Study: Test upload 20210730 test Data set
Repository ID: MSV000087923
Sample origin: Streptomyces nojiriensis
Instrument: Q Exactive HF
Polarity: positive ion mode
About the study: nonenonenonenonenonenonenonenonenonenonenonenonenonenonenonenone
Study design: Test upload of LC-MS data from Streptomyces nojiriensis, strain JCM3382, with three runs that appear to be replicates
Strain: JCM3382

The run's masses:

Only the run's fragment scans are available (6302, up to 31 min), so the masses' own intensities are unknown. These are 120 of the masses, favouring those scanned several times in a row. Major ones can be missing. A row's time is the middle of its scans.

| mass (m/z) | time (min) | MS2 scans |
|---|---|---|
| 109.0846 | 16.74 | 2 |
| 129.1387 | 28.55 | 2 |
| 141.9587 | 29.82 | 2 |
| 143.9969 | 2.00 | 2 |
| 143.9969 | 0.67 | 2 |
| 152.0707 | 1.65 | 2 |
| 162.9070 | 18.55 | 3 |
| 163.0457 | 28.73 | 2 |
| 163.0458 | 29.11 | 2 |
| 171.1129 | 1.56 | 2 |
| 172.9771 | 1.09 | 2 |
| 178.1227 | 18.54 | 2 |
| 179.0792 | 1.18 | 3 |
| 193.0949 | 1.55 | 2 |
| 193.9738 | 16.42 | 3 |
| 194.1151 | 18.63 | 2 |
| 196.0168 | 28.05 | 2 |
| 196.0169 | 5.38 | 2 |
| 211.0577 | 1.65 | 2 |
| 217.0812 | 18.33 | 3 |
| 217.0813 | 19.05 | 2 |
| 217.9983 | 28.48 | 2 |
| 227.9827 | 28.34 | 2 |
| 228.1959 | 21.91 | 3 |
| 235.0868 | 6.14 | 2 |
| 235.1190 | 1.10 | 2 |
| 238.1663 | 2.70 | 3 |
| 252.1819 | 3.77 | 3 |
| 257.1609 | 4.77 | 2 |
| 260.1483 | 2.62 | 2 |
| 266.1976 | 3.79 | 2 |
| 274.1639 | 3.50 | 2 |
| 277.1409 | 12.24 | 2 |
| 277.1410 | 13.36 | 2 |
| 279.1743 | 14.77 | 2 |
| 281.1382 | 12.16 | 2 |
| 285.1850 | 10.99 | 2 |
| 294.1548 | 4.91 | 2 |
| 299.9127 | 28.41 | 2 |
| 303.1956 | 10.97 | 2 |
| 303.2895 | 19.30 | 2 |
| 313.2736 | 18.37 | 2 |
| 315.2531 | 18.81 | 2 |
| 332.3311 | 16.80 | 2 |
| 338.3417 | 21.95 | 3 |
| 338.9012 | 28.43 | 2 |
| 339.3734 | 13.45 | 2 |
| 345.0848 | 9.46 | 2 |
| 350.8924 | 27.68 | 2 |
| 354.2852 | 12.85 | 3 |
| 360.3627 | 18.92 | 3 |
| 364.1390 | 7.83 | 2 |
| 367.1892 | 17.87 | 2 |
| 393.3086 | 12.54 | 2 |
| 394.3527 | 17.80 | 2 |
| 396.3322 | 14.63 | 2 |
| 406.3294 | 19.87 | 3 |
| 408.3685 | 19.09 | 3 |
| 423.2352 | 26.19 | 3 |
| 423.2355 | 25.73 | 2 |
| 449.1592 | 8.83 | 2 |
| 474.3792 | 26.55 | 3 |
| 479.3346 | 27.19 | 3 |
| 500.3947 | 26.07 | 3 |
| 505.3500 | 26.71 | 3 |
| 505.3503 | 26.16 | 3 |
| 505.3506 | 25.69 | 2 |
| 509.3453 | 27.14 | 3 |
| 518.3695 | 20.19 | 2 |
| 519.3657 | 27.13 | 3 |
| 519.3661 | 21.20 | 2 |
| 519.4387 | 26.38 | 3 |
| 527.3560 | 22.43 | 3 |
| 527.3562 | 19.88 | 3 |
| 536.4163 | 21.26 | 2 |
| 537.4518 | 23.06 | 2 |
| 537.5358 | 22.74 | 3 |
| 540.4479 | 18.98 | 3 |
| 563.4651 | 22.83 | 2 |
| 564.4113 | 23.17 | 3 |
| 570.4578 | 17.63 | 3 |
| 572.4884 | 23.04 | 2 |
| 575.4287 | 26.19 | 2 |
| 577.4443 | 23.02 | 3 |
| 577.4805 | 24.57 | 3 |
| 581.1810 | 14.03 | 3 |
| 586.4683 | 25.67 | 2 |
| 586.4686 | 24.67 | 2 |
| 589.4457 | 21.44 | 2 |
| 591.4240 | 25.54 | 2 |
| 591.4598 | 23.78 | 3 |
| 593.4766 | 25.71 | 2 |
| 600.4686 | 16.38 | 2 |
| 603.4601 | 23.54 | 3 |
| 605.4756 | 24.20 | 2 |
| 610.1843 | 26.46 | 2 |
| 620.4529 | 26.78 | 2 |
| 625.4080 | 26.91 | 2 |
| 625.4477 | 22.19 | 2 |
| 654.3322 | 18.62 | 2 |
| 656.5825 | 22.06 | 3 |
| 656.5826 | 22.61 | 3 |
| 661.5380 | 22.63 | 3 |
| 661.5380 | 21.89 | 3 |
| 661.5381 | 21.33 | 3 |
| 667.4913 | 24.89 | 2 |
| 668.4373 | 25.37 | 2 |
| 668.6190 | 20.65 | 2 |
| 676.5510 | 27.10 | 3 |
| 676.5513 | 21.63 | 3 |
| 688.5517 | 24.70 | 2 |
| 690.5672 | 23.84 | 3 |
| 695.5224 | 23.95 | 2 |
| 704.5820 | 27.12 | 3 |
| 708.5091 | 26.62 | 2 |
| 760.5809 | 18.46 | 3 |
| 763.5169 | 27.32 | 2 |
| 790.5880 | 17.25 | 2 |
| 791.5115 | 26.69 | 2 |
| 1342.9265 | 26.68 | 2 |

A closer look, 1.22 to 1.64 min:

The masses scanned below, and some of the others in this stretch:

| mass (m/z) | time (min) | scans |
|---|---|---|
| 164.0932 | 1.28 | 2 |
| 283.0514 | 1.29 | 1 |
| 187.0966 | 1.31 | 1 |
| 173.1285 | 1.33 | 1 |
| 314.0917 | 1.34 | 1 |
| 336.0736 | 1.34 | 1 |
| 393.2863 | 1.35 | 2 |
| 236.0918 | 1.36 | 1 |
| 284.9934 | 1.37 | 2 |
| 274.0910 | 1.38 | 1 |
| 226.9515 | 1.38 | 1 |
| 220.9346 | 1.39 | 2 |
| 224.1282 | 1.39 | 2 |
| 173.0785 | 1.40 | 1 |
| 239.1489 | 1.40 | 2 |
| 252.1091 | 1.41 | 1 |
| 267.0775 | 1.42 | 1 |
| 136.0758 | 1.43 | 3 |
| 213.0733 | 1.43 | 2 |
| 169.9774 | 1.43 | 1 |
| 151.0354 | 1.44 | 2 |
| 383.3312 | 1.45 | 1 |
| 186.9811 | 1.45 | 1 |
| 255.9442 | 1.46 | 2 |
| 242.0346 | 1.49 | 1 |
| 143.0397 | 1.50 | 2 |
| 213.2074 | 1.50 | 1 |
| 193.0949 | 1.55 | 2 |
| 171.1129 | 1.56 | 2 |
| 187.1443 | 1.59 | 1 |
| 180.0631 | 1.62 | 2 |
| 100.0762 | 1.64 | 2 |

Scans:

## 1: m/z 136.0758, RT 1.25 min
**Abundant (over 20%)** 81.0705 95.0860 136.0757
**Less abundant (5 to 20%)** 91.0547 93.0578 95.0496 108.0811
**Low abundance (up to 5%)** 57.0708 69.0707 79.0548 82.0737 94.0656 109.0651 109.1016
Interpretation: The ion is C8H10NO+.
Peaks:
- 69.0707 C5H9+ loss of C3HNO
- 79.0548 C6H7+ loss of C2H3NO
- 81.0705 C6H9+ loss of C2HNO
- 91.0547 C7H7+ loss of CH3NO
- 93.0578 C6H7N+•
- 94.0656 C6H8N+ loss of C2H2O
- 95.0496 C6H7O+ loss of C2H3N
- 108.0811 C7H10N+ loss of CO
- 109.0651 C7H9O+ loss of HCN
- 136.0757 C8H10NO+ (precursor)

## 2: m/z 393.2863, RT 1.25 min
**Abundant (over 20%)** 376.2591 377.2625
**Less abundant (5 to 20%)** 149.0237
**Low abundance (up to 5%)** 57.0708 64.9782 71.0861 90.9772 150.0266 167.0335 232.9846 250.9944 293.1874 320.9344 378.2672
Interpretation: Tentative composition C21H37N4O3+.

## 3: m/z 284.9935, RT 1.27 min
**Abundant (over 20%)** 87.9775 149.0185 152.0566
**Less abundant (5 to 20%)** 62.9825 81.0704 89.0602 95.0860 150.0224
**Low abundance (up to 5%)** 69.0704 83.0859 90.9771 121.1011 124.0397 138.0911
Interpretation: Small ions: 81.0704 C6H9+. No formula scored well. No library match.

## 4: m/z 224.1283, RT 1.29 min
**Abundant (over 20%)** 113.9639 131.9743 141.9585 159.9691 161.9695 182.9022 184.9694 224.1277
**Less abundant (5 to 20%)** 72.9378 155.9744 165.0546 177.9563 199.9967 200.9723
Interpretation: Tentative composition C12H18NO3+. This spectrum alone may not be enough to confirm it. Some main peaks are unassigned, so the spectrum may be mixed.

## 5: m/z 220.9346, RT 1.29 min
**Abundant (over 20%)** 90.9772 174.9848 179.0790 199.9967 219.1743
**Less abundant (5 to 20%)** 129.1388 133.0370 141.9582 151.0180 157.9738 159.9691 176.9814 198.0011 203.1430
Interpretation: No formula scored well. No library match.

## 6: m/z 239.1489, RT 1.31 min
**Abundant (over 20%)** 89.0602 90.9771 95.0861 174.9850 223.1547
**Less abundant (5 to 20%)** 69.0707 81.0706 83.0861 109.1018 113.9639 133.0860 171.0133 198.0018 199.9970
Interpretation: Tentative composition C10H23O6+.
Peaks:
- 69.0707 C5H9+
- 81.0706 C6H9+
- 83.0861 C6H11+
- 89.0602 C4H9O2+
- 95.0861 C7H11+
- 109.1018 C8H13+
- 133.0860 C6H13O3+
Chance of each structure for C10H22O6 [M+H]+:
- pentaethylene glycol, OCCOCCOCCOCCOCCO: 18%
- not listed: 82%

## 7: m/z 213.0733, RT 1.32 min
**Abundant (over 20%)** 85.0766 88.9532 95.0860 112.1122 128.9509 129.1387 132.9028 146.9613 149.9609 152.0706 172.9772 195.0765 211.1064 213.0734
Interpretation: No formula scored well. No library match.

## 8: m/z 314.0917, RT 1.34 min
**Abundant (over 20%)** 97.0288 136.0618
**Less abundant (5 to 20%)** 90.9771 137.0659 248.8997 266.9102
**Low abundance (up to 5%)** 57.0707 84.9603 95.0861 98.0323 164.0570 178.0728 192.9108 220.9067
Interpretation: [M+H]+ of C11H15N5O4S; best candidate, uncertain: 5'-Deoxy-5'-(methylsulfinyl)adenosine, C[S+]([O-])CC1OC(n2cnc3c(N)ncnc32)C(O)C1O.
Peaks:
- 97.0288 C5H5O2+
- 136.0618 C5H6N5+
- 164.0570 C6H6N5O+
Chance of each structure for C11H15N5O4S [M+H]+:
- 5'-Deoxy-5'-(methylsulfinyl)adenosine, C[S+]([O-])CC1OC(n2cnc3c(N)ncnc32)C(O)C1O: 68%
- not listed: 32%

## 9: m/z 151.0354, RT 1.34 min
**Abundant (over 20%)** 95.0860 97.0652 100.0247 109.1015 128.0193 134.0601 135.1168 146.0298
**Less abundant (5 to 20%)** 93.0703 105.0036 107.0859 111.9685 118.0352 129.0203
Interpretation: No formula scored well. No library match.

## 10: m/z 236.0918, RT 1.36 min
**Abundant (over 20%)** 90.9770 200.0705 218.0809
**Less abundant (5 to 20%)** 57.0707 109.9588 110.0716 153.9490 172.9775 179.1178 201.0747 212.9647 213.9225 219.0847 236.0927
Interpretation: The ion is C12H14NO4+.
Peaks:
- 57.0707 C4H9+
- 200.0705 C12H10NO2+ loss of 2 H2O
- 218.0809 C12H12NO3+ loss of H2O
- 236.0927 C12H14NO4+ (precursor)

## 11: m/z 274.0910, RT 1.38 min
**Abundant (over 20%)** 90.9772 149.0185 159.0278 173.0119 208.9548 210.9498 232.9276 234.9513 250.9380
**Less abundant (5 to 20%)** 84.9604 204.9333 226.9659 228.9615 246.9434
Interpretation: The ion is C10H13N5NaO3+. Another ion of the same compound would help confirm this. Some main peaks are unassigned, so the spectrum may be mixed.

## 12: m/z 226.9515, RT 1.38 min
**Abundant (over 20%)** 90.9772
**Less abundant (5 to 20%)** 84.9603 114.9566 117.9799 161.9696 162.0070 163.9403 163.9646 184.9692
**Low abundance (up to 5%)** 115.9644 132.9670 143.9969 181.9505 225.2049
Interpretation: Reads as salt cluster ion.

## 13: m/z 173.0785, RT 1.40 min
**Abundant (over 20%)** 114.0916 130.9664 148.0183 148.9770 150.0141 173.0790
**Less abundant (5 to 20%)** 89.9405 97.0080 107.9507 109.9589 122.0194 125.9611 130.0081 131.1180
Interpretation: Tentative composition C6H14NaO4+. This spectrum alone may not be enough to confirm it. Some main peaks are unassigned, so the spectrum may be mixed.

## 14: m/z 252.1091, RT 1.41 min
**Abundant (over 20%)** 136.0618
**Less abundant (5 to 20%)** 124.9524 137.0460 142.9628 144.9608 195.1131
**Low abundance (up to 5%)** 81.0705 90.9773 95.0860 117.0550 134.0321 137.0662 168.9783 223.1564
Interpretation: C10H14N5O3+; most likely C10H13N5O3 as [M+H]+. No structure assigned.
Peaks:
- 95.0860 C7H11+
- 136.0618 C5H6N5+
- 137.0460 C5H5N4O+
Chance of each structure for C10H13N5O3 [M+H]+:
- cordycepin, Nc1ncnc2c1ncn2C1OC(CO)CC1O: 10%
- Deoxyadenosine, Nc1ncnc2c1ncn2C1CC(O)C(CO)O1: 4%
- not listed: 86%

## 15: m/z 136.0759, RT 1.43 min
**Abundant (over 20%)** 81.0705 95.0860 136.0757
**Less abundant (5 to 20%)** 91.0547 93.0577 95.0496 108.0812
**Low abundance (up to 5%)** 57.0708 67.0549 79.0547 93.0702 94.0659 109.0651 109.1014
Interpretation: The ion is C8H10NO+.
Peaks:
- 67.0549 C5H7+ loss of C3H3NO
- 79.0547 C6H7+ loss of C2H3NO
- 81.0705 C6H9+ loss of C2HNO
- 91.0547 C7H7+ loss of CH3NO
- 93.0577 C6H7N+•
- 93.0702 C7H9+ loss of HNCO
- 94.0659 C6H8N+ loss of C2H2O
- 95.0496 C6H7O+ loss of C2H3N
- 108.0812 C7H10N+ loss of CO
- 109.0651 C7H9O+ loss of HCN
- 136.0757 C8H10NO+ (precursor)

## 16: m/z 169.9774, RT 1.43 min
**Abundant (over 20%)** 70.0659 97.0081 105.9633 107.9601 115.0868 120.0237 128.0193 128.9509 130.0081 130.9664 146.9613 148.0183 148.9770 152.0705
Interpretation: Likely iron adduct ion: FeC4H6N2O2+.

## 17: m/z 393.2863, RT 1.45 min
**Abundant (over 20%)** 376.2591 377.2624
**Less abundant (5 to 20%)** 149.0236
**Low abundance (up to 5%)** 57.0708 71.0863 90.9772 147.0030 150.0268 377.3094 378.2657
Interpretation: Tentative composition C21H37N4O3+.

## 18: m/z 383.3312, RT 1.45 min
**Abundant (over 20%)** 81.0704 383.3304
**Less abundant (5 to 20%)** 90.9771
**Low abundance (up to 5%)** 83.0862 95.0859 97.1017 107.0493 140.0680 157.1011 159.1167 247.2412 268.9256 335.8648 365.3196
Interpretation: C27H43O+; most likely C27H42O as [M+H]+. No structure assigned.
Peaks:
- 81.0704 C6H9+
- 83.0862 C6H11+
- 95.0859 C7H11+
- 97.1017 C7H13+
- 107.0493 C7H7O+
- 157.1011 C12H13+
- 159.1167 C12H15+
- 383.3304 C27H43O+ (precursor)
Chance of each structure:
- 3,5-cholestadien-7-one, CC(C)CCCC(C)C1CCC2C3C(=O)C=C4C=CCCC4(C)C3CCC12C as [M+H]+: 29%
- CC(C)CCCC(C)C1CCC2C3=CC=C4CC(=O)CCC4(C)C3CCC21C as [M+H]+: 13%
- 7-Oxocholesterol, CC(C)CCCC(C)C1CCC2C3C(=O)C=C4CC(O)CCC4(C)C3CCC12C as [M+H-H2O]+: 4%
- CC(C)CCCC(C)C1CCC2C3C(C=O)=C4C=CCCC4(C)C3CCC12C as [M+H]+: 4%
- not listed: 50%

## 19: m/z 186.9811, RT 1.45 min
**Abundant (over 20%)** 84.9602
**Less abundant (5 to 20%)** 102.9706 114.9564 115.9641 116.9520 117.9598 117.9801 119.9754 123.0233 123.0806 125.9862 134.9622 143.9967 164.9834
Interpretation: Reads as inorganic or metal-containing ion.

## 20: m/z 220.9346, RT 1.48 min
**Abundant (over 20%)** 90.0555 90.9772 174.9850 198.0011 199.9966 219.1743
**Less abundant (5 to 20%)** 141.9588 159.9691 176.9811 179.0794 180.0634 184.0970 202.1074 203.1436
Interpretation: No formula scored well. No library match.

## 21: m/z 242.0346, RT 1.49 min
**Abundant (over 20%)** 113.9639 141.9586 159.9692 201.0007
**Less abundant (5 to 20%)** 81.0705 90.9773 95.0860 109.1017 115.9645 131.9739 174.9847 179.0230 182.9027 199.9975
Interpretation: Reads as inorganic or metal-containing ion.

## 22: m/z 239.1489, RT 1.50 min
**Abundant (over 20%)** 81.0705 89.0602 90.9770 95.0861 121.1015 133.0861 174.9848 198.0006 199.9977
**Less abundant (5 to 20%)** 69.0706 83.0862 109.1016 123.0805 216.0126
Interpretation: [M+H]+ of C10H22O6; a weak lead is pentaethylene glycol, OCCOCCOCCOCCOCCO or something close to it. This spectrum alone may not be enough to confirm it.
Peaks:
- 69.0706 C5H9+
- 81.0705 C6H9+
- 83.0862 C6H11+
- 89.0602 C4H9O2+
- 95.0861 C7H11+
- 109.1016 C8H13+
- 121.1015 C9H13+
- 123.0805 C8H11O+
- 133.0861 C6H13O3+
Chance of each structure for C10H22O6 [M+H]+:
- pentaethylene glycol, OCCOCCOCCOCCOCCO: 49%
- not listed: 51%

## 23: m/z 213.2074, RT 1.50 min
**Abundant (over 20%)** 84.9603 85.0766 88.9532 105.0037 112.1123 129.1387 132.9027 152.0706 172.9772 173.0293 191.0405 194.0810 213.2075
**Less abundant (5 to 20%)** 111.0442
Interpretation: Tentative composition C11H25N4+. This spectrum alone may not be enough to confirm it. Some main peaks are unassigned, so the spectrum may be mixed.

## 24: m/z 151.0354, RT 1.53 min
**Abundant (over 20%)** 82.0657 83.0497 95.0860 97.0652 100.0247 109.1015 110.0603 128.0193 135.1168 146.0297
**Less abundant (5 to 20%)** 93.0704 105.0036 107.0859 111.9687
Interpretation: Small ions: 83.0497 C5H7O+. No formula scored well. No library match.

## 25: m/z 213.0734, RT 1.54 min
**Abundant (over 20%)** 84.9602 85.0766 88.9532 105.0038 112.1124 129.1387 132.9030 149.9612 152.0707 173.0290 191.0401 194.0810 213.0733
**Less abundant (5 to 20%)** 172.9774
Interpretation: No formula scored well. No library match.

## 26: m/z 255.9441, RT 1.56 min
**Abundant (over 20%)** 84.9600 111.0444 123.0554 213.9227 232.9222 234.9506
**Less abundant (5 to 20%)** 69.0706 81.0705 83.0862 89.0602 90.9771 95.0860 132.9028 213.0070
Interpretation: No formula scored well. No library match.

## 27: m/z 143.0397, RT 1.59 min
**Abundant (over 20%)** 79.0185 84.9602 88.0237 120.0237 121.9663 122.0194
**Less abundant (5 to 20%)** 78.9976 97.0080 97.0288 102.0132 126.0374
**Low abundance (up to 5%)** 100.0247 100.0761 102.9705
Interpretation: No formula scored well. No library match.

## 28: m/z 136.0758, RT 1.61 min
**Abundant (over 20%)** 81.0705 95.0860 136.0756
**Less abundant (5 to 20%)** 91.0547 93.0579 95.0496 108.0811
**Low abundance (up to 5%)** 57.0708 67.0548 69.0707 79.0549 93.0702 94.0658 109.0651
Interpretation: The ion is C8H10NO+.
Peaks:
- 67.0548 C5H7+ loss of C3H3NO
- 69.0707 C5H9+ loss of C3HNO
- 79.0549 C6H7+ loss of C2H3NO
- 81.0705 C6H9+ loss of C2HNO
- 91.0547 C7H7+ loss of CH3NO
- 93.0579 C6H7N+•
- 93.0702 C7H9+ loss of HNCO
- 94.0658 C6H8N+ loss of C2H2O
- 95.0496 C6H7O+ loss of C2H3N
- 108.0811 C7H10N+ loss of CO
- 109.0651 C7H9O+ loss of HCN
- 136.0756 C8H10NO+ (precursor)

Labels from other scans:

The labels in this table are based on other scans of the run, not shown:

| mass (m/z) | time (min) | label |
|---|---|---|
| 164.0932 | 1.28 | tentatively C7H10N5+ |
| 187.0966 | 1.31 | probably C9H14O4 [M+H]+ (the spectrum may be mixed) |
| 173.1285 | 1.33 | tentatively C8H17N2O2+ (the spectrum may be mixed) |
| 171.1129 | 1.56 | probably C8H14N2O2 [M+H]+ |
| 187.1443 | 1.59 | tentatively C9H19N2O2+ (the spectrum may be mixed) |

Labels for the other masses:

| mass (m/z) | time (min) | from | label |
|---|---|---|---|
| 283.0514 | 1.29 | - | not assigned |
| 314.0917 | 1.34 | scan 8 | tentatively 5'-Deoxy-5'-(methylsulfinyl)adenosine, C11H15N5O4S [M+H]+ |
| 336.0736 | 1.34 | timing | probably [M+Na]+ of the molecule that gives 314.0917 (tentatively 5'-Deoxy-5'-(methylsulfinyl)adenosine) |
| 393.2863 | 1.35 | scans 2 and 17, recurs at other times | tentatively C21H37N4O3+ (perhaps background, or a peak's tail) |
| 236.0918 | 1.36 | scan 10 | C12H14NO4+ |
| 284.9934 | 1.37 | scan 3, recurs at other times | not assigned (perhaps background, or a peak's tail) |
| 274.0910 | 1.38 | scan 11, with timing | probably [M+Na]+ of the molecule that gives 252.1091 (C10H13N5O3) |
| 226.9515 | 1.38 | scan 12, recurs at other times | probably a salt cluster ion (perhaps background, or a peak's tail) |
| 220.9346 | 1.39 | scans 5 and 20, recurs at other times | not assigned (perhaps background, or a peak's tail) |
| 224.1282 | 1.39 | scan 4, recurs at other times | tentatively C12H18NO3+ (the spectrum may be mixed) (perhaps background, or a peak's tail) |
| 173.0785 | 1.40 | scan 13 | tentatively C6H14NaO4+ (the spectrum may be mixed) |
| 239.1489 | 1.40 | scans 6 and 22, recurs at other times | tentatively pentaethylene glycol or an isomer, C10H22O6 [M+H]+, usually a lab contaminant (perhaps background, or a peak's tail) |
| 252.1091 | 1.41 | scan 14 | probably C10H13N5O3 [M+H]+ |
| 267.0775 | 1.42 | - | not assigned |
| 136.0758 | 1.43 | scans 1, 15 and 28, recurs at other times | C8H10NO+ (perhaps background, or a peak's tail) |
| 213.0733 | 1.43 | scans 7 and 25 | not assigned |
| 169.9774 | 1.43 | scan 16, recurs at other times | probably an iron adduct ion (perhaps background, or a peak's tail) |
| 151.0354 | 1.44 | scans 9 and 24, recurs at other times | not assigned (perhaps background, or a peak's tail) |
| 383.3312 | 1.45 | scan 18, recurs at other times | probably C27H42O [M+H]+ (perhaps background, or a peak's tail) |
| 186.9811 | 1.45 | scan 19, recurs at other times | probably an inorganic or metal-containing ion (perhaps background, or a peak's tail) |
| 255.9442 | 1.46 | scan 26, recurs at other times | not assigned (perhaps background, or a peak's tail) |
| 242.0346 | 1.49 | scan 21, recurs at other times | probably an inorganic or metal-containing ion (perhaps background, or a peak's tail) |
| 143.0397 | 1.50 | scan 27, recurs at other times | not assigned (perhaps background, or a peak's tail) |
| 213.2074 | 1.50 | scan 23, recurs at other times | tentatively C11H25N4+ (the spectrum may be mixed) (perhaps background, or a peak's tail) |
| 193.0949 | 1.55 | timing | probably [M+Na]+ of the molecule that gives 171.1129 (C8H14N2O2) |
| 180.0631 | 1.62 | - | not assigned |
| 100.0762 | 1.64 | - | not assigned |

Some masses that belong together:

- At 1.34 min, 2 masses probably come from one molecule, tentatively 5'-Deoxy-5'-(methylsulfinyl)adenosine (C11H15N5O4S): 314.0917 [M+H]+ and 336.0736 [M+Na]+.
- At 1.41 min, 2 masses probably come from one molecule, C10H13N5O3: 252.1091 [M+H]+ and 274.0910 [M+Na]+.
- At 1.56 min, 2 masses probably come from one molecule, C8H14N2O2: 171.1129 [M+H]+ and 193.0949 [M+Na]+.